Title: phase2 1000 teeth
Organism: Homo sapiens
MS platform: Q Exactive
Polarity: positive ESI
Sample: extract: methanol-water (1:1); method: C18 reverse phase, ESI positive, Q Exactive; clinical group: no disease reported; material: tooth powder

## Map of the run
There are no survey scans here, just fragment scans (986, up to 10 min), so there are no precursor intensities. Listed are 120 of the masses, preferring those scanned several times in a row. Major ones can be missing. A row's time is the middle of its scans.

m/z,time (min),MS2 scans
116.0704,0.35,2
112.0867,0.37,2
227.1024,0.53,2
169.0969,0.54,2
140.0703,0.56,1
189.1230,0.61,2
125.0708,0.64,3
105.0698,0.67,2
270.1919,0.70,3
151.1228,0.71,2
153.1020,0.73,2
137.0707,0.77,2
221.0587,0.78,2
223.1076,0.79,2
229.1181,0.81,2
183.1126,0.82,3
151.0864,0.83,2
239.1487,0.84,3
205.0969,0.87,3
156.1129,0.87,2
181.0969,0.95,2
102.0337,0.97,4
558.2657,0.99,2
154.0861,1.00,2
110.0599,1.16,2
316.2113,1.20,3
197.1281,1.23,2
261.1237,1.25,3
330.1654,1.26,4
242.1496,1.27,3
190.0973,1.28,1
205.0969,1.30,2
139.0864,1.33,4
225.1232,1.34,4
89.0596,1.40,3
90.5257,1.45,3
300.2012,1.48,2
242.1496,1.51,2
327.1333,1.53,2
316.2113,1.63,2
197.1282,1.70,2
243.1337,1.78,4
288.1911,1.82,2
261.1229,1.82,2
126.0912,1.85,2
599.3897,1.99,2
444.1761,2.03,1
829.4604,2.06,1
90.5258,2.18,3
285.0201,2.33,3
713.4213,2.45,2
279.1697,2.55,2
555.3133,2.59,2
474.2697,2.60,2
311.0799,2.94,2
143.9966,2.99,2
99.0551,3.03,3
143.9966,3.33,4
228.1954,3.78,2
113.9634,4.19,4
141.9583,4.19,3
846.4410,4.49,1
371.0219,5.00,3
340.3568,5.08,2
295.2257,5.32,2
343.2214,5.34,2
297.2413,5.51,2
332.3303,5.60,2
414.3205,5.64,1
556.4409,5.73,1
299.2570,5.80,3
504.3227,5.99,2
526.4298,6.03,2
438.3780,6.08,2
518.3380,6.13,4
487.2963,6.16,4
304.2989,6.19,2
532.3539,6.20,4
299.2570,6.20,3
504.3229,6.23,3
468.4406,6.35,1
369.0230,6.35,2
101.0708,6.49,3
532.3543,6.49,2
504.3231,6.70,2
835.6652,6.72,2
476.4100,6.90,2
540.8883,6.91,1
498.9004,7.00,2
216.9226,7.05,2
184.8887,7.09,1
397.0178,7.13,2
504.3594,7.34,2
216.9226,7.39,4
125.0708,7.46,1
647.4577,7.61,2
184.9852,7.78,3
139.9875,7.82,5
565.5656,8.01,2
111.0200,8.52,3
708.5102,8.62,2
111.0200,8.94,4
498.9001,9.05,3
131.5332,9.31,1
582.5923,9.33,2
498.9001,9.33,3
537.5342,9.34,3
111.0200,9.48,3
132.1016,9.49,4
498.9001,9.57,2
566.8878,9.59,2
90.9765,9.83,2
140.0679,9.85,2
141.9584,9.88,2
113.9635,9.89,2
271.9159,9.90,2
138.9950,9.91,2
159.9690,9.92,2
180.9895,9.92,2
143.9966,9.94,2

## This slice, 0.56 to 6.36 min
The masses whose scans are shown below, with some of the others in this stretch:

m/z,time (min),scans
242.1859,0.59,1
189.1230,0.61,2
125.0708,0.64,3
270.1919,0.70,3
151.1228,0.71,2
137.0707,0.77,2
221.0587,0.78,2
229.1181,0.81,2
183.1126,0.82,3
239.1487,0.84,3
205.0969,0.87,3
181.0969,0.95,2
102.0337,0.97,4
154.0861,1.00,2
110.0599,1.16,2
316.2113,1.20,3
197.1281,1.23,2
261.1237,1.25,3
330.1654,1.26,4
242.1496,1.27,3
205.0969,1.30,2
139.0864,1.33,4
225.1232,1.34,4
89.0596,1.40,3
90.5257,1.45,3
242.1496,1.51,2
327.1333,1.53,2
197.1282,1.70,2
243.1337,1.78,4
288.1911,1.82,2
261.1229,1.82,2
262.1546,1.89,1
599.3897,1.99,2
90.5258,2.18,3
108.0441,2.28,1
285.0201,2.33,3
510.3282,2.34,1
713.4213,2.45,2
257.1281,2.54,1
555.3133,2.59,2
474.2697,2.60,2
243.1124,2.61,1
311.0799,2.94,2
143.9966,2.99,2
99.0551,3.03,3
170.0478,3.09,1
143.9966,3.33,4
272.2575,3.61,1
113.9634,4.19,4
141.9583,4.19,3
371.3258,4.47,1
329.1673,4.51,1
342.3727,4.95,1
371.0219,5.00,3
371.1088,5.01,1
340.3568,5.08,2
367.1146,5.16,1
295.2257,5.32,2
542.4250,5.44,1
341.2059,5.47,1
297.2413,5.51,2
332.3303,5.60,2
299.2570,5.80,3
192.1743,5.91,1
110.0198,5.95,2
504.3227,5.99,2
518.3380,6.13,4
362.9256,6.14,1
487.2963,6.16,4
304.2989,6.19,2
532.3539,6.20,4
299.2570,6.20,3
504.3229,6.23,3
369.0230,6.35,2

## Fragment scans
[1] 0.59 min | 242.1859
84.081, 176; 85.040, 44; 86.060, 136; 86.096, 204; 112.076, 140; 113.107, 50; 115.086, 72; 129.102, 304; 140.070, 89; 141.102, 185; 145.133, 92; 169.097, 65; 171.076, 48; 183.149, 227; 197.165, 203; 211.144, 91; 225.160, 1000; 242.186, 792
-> Likely formula C12H23N3O2 ([M+H]+, ion C12H24N3O2+).
Annotated peaks: 84.081 C5H10N+ | 85.040 C3H5N2O+ | 86.060 C4H8NO+ | 86.096 C5H12N+ | 112.076 C6H10NO+ | 113.107 C6H13N2+ | 115.086 C5H11N2O+ | 129.102 C6H13N2O+ | 140.070 C7H10NO2+ | 141.102 C7H13N2O+ | 145.133 C7H17N2O+ | 169.097 C8H13N2O2+ | 183.149 C10H19N2O+ | 197.165 C11H21N2O+ | 211.144 C11H19N2O2+ | 225.160 C12H21N2O2+ | 242.186 C12H24N3O2+ (precursor)
Candidates for C12H23N3O2 [M+H]+, with the chance of each: 0.25 3-(4-aminobutyl)-6-(2-methylpropyl)piperazine-2,5-dione, CC(C)CC1NC(=O)C(CCCCN)NC1=O | 0.75 not listed

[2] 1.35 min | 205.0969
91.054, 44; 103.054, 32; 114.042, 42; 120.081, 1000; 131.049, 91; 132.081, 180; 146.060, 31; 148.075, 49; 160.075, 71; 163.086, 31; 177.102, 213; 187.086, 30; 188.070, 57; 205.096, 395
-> Composition C11H13N2O2+; not identified further.
Annotated peaks: 91.054 C7H7+ | 120.081 C8H10N+ | 131.049 C9H7O+ | 132.081 C9H10N+ | 148.075 C9H10NO+ | 160.075 C10H10NO+ | 177.102 C10H13N2O+ | 188.070 C11H10NO2+ | 205.096 C11H13N2O2+ (precursor)

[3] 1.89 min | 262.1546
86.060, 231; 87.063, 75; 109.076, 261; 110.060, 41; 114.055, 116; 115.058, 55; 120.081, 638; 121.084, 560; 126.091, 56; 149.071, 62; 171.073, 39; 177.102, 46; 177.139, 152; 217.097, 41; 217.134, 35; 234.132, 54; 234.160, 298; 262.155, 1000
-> Likely formula C14H19N3O2 ([M+H]+, ion C14H20N3O2+).
Annotated peaks: 86.060 C4H8NO+ | 109.076 C6H9N2+ | 110.060 C6H8NO+ | 114.055 C5H8NO2+ | 120.081 C8H10N+ | 126.091 C7H12NO+ | 149.071 C8H9N2O+ | 177.102 C10H13N2O+ | 177.139 C11H17N2+ | 217.097 C12H13N2O2+ | 217.134 C13H17N2O+ | 234.160 C13H20N3O+ | 262.155 C14H20N3O2+ (precursor)
Candidates for C14H19N3O2 [M+H]+, with the chance of each: 0.06 CC(C)CC1C(=O)NCC(=O)N1Cc1ccccn1 | 0.04 6,6-diethyl-1-(pyridin-2-ylmethyl)piperazine-2,5-dione, CCC1(CC)C(=O)NCC(=O)N1Cc1ccccn1 | 0.03 6-butan-2-yl-1-(pyridin-2-ylmethyl)piperazine-2,5-dione, CCC(C)C1C(=O)NCC(=O)N1Cc1ccccn1 | 0.87 not listed

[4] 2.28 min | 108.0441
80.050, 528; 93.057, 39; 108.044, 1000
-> Composition C6H6NO+; not identified further. Possibly formed in the source.
Annotated peaks: 80.050 C5H6N+ | 108.044 C6H6NO+ (precursor)

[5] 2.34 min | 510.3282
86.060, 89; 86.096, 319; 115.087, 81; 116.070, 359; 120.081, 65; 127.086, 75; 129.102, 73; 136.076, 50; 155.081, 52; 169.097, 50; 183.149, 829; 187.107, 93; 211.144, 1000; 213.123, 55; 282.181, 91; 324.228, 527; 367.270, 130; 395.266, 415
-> Likely formula C25H43N5O6 ([M+H]+, ion C25H44N5O6+).
Annotated peaks: 86.060 C4H8NO+ | 86.096 C5H12N+ | 115.087 C5H11N2O+ | 116.070 C5H10NO2+ | 120.081 C8H10N+ | 127.086 C6H11N2O+ | 129.102 C6H13N2O+ | 136.076 C8H10NO+ | 155.081 C7H11N2O2+ | 169.097 C8H13N2O2+ | 183.149 C10H19N2O+ | 187.107 C8H15N2O3+ | 211.144 C11H19N2O2+ | 213.123 C10H17N2O3+ | 282.181 C14H24N3O3+ | 324.228 C17H30N3O3+ | 367.270 C19H35N4O3+ | 395.266 C20H35N4O4+

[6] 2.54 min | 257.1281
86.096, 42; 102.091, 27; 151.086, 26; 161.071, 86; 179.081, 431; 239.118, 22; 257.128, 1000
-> Composition C15H17N2O2+; not identified further.
Annotated peaks: 86.096 C5H12N+ | 102.091 C5H12NO+ | 151.086 C8H11N2O+ | 161.071 C9H9N2O+ | 179.081 C9H11N2O2+ | 239.118 C15H15N2O+ | 257.128 C15H17N2O2+ (precursor)

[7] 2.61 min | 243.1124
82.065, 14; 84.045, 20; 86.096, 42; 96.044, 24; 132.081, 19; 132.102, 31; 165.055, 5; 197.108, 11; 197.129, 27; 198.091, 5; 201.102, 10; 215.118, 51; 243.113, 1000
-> Composition C14H15N2O2+; not identified further.
Annotated peaks: 82.065 C5H8N+ | 84.045 C4H6NO+ | 96.044 C5H6NO+ | 132.081 C9H10N+ | 198.091 C13H12NO+ | 201.102 C12H13N2O+ | 215.118 C13H15N2O+ | 243.113 C14H15N2O2+ (precursor)
Candidates, with the chance of each: 0.07 cyclo(6,7-en-Pro-Phe), O=C1NC(Cc2ccccc2)C(=O)N2CCC=C12 as [M+H]+ | 0.05 O=C1NC2(CC2)C(=O)N2Cc3ccccc3CC12 as [M+H]+ | 0.03 NC(CCC(=O)O)C(=O)Cc1c[nH]c2ccccc12 as [M+H-H2O]+ (in silico) | 0.85 not listed

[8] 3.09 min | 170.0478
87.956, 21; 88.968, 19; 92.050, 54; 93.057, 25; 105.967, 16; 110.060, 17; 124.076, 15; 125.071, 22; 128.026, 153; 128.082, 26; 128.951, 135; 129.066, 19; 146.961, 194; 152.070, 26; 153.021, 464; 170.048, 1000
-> Likely formula C7H8ClN3 ([M+H]+, ion C7H9ClN3+).
Annotated peaks: 92.050 C6H6N+ | 128.026 C6H7ClN+ | 153.021 C7H6ClN2+ | 170.048 C7H9ClN3+ (precursor)
Candidates for C7H8ClN3 [M+H]+, with the chance of each: 0.39 4-chlorophenylguanidine, N=C(N)Nc1ccc(Cl)cc1 | 0.13 2-(2-chlorophenyl)guanidine, NC(N)=Nc1ccccc1Cl | 0.48 not listed

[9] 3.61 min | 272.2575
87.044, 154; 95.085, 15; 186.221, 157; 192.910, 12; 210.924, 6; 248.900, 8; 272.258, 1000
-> Likely 3-carboxypropyl-decyl-dimethylazanium, CCCCCCCCCC[N+](C)(C)CCCC(=O)O or a close isomer (C16H34NO2, [M]+).
Annotated peaks: 87.044 C4H7O2+ | 95.085 C7H11+ | 186.221 C12H28N+ | 272.258 C16H34NO2+ (precursor)

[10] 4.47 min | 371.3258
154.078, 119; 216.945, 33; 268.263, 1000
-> Composition C21H43N2O3+; not identified further.
Annotated peaks: 268.263 C17H34NO+

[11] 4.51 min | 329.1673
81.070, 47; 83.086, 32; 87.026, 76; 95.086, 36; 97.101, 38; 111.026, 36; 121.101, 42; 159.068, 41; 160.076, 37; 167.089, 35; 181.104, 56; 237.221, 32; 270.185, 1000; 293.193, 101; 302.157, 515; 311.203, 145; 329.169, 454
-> Likely formula C19H24N2OS ([M+H]+, ion C19H25N2OS+). Class: Quinolines and derivatives.
Annotated peaks: 81.070 C6H9+ | 87.026 C4H7S+ | 121.101 C9H13+ | 181.104 C11H17S+ | 270.185 C18H24NO+ | 302.157 C18H24NOS+ | 329.169 C19H25N2OS+ (precursor)

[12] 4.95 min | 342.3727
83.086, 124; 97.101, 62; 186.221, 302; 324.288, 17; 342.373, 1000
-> Composition C22H48NO+; not identified further.
Annotated peaks: 83.086 C6H11+ | 97.101 C7H13+ | 186.221 C12H28N+ | 342.373 C22H48NO+ (precursor)
Candidates for C22H48NO [M]+, with the chance of each: 0.13 CCCCCCCCCC[N+](C)(C)CCCCCCCCCCO (in silico) | 0.08 decyl-(2-hydroxydecyl)-dimethylazanium, CCCCCCCCCC[N+](C)(C)CC(O)CCCCCCCC | 0.79 not listed

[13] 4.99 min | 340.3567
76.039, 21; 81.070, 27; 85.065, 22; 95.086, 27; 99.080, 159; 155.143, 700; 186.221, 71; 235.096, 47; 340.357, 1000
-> Composition C22H46NO+; not identified further.
Annotated peaks: 99.080 C6H11O+ | 155.143 C10H19O+ | 186.221 C12H28N+ | 340.357 C22H46NO+ (precursor)

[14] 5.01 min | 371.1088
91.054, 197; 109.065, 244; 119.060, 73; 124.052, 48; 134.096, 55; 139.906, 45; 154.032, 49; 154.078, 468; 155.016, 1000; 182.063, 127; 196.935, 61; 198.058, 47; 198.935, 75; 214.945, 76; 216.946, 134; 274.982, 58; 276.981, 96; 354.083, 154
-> Likely formula C16H19NO4S2 ([M+NH4]+, ion C16H23N2O4S2+). Class: Benzene and substituted derivatives.
Annotated peaks: 91.054 C7H7+ | 109.065 C7H9O+ | 119.060 C7H7N2+ | 134.096 C9H12N+ | 154.032 C7H8NOS+ | 154.078 C12H10+• | 155.016 C7H7O2S+ | 182.063 C9H12NOS+ | 198.058 C9H12NO2S+ | 354.083 C16H20NO4S2+
Candidates for C16H19NO4S2 [M+NH4]+, with the chance of each: 0.49 CCN(S(=O)(=O)c1ccc(C)cc1)S(=O)(=O)c1ccc(C)cc1 | 0.10 CCN(S(=O)(=O)c1ccccc1C)S(=O)(=O)c1ccccc1C | 0.41 not listed

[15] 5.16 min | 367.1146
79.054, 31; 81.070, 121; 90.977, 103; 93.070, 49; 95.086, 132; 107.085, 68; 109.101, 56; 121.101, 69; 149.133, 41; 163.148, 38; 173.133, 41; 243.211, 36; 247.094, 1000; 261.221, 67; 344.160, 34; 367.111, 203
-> Ion formula probably C19H20NaO6+.
Annotated peaks: 81.070 C6H9+ | 93.070 C7H9+ | 95.086 C7H11+ | 107.085 C8H11+ | 109.101 C8H13+ | 121.101 C9H13+ | 149.133 C11H17+ | 173.133 C13H17+ | 247.094 C12H16NaO4+ | 367.111 C19H20NaO6+ (precursor)

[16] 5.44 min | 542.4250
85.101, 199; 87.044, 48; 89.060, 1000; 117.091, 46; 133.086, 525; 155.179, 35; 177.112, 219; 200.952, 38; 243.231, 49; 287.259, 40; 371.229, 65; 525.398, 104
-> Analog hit: Polidocanol | CCCCCCCCCCCCOCCOCCOCCOCCOCCOCCOCCOCCOCCO | [M+NH4]+ | delta -58.0419 | -C3H6O. Formula C27H56O9, [M+NH4]+. Treat the relationship as a lead only.
Annotated peaks: 85.101 C6H13+ | 87.044 C4H7O2+ | 89.060 C4H9O2+ | 117.091 C6H13O2+ | 133.086 C6H13O3+ | 155.179 C11H23+ | 177.112 C8H17O4+ | 243.231 C15H31O2+ | 371.229 C16H35O9+ | 525.398 C27H57O9+

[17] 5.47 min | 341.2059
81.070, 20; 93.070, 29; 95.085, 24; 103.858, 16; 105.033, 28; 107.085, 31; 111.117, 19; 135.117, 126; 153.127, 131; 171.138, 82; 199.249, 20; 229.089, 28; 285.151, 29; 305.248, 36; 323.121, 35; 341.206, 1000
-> Low-mass fragments fit 153.127 C10H17O+, 135.117 C10H15+, 111.117 C8H15+, 107.085 C8H11+, 95.085 C7H11+, 93.070 C7H9+, 81.070 C6H9+. Candidate ion formulas, none certain: C17H29N2O5+ 0.33. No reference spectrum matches.

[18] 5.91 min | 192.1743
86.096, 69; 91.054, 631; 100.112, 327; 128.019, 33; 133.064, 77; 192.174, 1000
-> [M]+ of C13H22N; a weak lead is Benzyl-triethylammonium, CC[N+](CC)(CC)Cc1ccccc1 or something close to it.
Annotated peaks: 86.096 C5H12N+ | 91.054 C7H7+ | 100.112 C6H14N+ | 192.174 C13H22N+ (precursor)
Candidates for C13H22N [M]+, with the chance of each: 0.37 Benzyl-triethylammonium, CC[N+](CC)(CC)Cc1ccccc1 | 0.63 not listed

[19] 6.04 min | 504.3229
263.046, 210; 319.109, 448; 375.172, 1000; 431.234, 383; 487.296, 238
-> Tentatively CC(C)(C)c1cc2c(c(C(C)(C)C)c1)OP(=O)(O)Oc1c(cc(C(C)(C)C)cc1C(C)(C)C)C2 (C29H43O4P, [M+NH4]+).
Annotated peaks: 263.046 C13H12O4P+ | 319.109 C17H20O4P+ | 375.172 C21H28O4P+ | 431.234 C25H36O4P+ | 487.296 C29H44O4P+
Candidates for C29H43O4P [M+NH4]+, with the chance of each: 0.63 CC(C)(C)c1cc2c(c(C(C)(C)C)c1)OP(=O)(O)Oc1c(cc(C(C)(C)C)cc1C(C)(C)C)C2 | 0.37 not listed

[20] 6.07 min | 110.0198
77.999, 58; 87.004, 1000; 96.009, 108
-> Reads as inorganic or metal-containing ion.

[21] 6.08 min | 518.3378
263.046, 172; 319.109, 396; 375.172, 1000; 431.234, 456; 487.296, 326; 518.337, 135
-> Precursor loses CH5N to 487.296. Candidate ion formulas, none certain: C30H49NO4P+ 0.33. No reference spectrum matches.

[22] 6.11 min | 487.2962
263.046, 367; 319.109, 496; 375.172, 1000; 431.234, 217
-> Tentatively CC(C)(C)c1cc2c(c(C(C)(C)C)c1)OP(=O)(O)Oc1c(cc(C(C)(C)C)cc1C(C)(C)C)C2 (C29H43O4P, [M+H]+).
Annotated peaks: 263.046 C13H12O4P+ | 319.109 C17H20O4P+ | 375.172 C21H28O4P+ | 431.234 C25H36O4P+
Candidates for C29H43O4P [M+H]+, with the chance of each: 0.54 CC(C)(C)c1cc2c(c(C(C)(C)C)c1)OP(=O)(O)Oc1c(cc(C(C)(C)C)cc1C(C)(C)C)C2 | 0.04 CC(C)(C)c1ccc2c(C(C)(C)C)c1Cc1c(C(C)(C)C)ccc(c1C(C)(C)C)OP(=O)(O)O2 | 0.04 COP1(=O)Oc2c(cc(C(C)(C)C)cc2C(C)(C)C)-c2cc(C(C)(C)C)cc(C(C)(C)C)c2O1 | 0.04 CC(C)(C)c1cc2c(c(C(C)(C)C)c1)Cc1c(cc(C(C)(C)C)cc1C(C)(C)C)OP(=O)(O)O2 | 0.34 not listed

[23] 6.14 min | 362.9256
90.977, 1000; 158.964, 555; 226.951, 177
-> Reads as salt cluster ion.

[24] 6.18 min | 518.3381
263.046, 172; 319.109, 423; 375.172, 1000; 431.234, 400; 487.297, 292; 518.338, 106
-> Precursor loses CH5N to 487.297. Candidate ion formulas, none certain: C30H49NO4P+ 0.36. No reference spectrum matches.

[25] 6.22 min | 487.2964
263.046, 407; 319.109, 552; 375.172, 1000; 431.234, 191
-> Tentatively CC(C)(C)c1cc2c(c(C(C)(C)C)c1)OP(=O)(O)Oc1c(cc(C(C)(C)C)cc1C(C)(C)C)C2 (C29H43O4P, [M+H]+).
Annotated peaks: 263.046 C13H12O4P+ | 319.109 C17H20O4P+ | 375.172 C21H28O4P+ | 431.234 C25H36O4P+
Candidates for C29H43O4P [M+H]+, with the chance of each: 0.54 CC(C)(C)c1cc2c(c(C(C)(C)C)c1)OP(=O)(O)Oc1c(cc(C(C)(C)C)cc1C(C)(C)C)C2 | 0.04 CC(C)(C)c1ccc2c(C(C)(C)C)c1Cc1c(C(C)(C)C)ccc(c1C(C)(C)C)OP(=O)(O)O2 | 0.04 COP1(=O)Oc2c(cc(C(C)(C)C)cc2C(C)(C)C)-c2cc(C(C)(C)C)cc(C(C)(C)C)c2O1 | 0.04 CC(C)(C)c1cc2c(c(C(C)(C)C)c1)Cc1c(cc(C(C)(C)C)cc1C(C)(C)C)OP(=O)(O)O2 | 0.34 not listed

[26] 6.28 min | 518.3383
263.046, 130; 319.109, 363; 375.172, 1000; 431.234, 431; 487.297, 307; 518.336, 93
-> Precursor loses CH5N to 487.297. Candidate ion formulas, none certain: C30H49NO4P+ 0.32. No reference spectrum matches.

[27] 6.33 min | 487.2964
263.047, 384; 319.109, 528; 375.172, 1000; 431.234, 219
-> Tentatively CC(C)(C)c1cc2c(c(C(C)(C)C)c1)OP(=O)(O)Oc1c(cc(C(C)(C)C)cc1C(C)(C)C)C2 (C29H43O4P, [M+H]+).
Annotated peaks: 263.047 C13H12O4P+ | 319.109 C17H20O4P+ | 375.172 C21H28O4P+ | 431.234 C25H36O4P+
Candidates for C29H43O4P [M+H]+, with the chance of each: 0.54 CC(C)(C)c1cc2c(c(C(C)(C)C)c1)OP(=O)(O)Oc1c(cc(C(C)(C)C)cc1C(C)(C)C)C2 | 0.04 CC(C)(C)c1ccc2c(C(C)(C)C)c1Cc1c(C(C)(C)C)ccc(c1C(C)(C)C)OP(=O)(O)O2 | 0.04 COP1(=O)Oc2c(cc(C(C)(C)C)cc2C(C)(C)C)-c2cc(C(C)(C)C)cc(C(C)(C)C)c2O1 | 0.04 CC(C)(C)c1cc2c(c(C(C)(C)C)c1)Cc1c(cc(C(C)(C)C)cc1C(C)(C)C)OP(=O)(O)O2 | 0.34 not listed

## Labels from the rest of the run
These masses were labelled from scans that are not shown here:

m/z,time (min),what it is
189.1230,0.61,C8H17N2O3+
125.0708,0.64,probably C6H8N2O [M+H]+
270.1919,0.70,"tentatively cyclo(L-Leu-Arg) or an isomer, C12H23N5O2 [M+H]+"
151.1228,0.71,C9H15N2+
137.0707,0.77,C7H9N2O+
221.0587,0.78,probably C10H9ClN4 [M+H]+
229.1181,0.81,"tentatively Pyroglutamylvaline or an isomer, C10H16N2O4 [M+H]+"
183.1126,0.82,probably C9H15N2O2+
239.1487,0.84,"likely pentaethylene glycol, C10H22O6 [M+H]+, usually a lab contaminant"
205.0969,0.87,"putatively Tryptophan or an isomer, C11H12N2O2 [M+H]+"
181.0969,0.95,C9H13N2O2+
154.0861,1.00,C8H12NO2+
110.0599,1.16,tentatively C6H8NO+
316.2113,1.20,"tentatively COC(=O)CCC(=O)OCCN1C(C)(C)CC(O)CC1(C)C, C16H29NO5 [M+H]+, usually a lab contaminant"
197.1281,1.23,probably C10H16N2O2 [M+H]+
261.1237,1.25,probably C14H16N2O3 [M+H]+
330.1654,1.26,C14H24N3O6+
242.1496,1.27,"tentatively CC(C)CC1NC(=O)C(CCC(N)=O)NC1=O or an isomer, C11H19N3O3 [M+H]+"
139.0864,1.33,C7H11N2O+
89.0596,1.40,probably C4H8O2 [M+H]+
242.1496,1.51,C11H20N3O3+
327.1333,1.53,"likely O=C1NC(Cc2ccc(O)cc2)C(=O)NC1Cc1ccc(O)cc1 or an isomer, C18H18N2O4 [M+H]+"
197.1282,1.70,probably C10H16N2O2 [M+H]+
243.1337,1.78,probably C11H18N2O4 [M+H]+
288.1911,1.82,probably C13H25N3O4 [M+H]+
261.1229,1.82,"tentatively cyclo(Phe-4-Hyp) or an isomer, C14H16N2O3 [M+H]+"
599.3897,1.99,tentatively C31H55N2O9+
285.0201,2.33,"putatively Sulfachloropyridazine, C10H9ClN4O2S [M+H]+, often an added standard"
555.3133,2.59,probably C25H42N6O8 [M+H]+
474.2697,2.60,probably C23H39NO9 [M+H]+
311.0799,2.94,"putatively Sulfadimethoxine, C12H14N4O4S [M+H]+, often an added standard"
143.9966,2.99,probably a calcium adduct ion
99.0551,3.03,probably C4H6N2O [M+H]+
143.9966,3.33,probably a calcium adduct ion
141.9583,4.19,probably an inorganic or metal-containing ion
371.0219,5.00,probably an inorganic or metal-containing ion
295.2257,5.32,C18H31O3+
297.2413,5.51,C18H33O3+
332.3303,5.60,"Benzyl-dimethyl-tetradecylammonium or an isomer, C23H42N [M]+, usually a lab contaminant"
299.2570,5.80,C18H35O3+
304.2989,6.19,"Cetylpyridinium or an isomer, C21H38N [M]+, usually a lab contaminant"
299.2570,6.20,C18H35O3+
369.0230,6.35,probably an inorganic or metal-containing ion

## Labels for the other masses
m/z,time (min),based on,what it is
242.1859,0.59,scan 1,probably C12H23N3O2 [M+H]+
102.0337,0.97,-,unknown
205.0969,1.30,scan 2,C11H13N2O2+
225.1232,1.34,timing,probably [M+H-NH3]+ of the molecule that gives 242.1496 (tentatively CC(C)CC1NC(=O)C(CCC(N)=O)NC1=O or an isomer)
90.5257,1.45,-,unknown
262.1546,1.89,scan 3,probably C14H19N3O2 [M+H]+
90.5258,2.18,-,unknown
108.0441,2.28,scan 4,C6H6NO+
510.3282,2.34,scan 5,probably C25H43N5O6 [M+H]+
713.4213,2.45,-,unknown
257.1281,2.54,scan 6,C15H17N2O2+
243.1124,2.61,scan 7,C14H15N2O2+
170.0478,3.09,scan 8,probably C7H8ClN3 [M+H]+
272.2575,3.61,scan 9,"likely 3-carboxypropyl-decyl-dimethylazanium or an isomer, C16H34NO2 [M]+, usually a lab contaminant"
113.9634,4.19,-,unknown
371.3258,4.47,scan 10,C21H43N2O3+
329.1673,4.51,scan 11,probably C19H24N2OS [M+H]+
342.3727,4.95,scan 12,C22H48NO+
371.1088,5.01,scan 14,probably C16H19NO4S2 [M+NH4]+
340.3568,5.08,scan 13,C22H46NO+
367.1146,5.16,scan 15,tentatively C19H20NaO6+
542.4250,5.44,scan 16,probably C27H56O9 [M+NH4]+
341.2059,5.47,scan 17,unknown
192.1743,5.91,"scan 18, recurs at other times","tentatively Benzyl-triethylammonium or an isomer, C13H22N [M]+, usually a lab contaminant (perhaps background, or a peak's tail)"
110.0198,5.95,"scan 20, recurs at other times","probably an inorganic or metal-containing ion (perhaps background, or a peak's tail)"
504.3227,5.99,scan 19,"tentatively CC(C)(C)c1cc2c(c(C(C)(C)C)c1)OP(=O)(O)Oc1c(cc(C(C)(C)C)cc1C(C)(C)C)C2, C29H43O4P [M+NH4]+, usually a lab contaminant"
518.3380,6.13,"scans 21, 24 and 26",unknown
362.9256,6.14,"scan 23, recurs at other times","probably a salt cluster ion (perhaps background, or a peak's tail)"
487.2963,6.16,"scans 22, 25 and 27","tentatively CC(C)(C)c1cc2c(c(C(C)(C)C)c1)OP(=O)(O)Oc1c(cc(C(C)(C)C)cc1C(C)(C)C)C2, C29H43O4P [M+H]+, usually a lab contaminant"
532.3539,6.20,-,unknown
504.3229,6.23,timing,"probably [M+NH4]+ of the molecule that gives 487.2963 (C29H43O4P), usually a lab contaminant"

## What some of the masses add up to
- At 1.27 min, 2 masses probably come from one molecule, tentatively CC(C)CC1NC(=O)C(CCC(N)=O)NC1=O or an isomer (C11H19N3O3): 242.1496 [M+H]+ and 225.1232 [M+H-NH3]+.
- At 6.16 min, 2 masses probably come from one molecule, tentatively CC(C)(C)c1cc2c(c(C(C)(C)C)c1)OP(=O)(O)Oc1c(cc(C(C)(C)C)cc1C(C)(C)C)C2 (C29H43O4P), usually a lab contaminant: 487.2963 [M+H]+ and 504.3229 [M+NH4]+.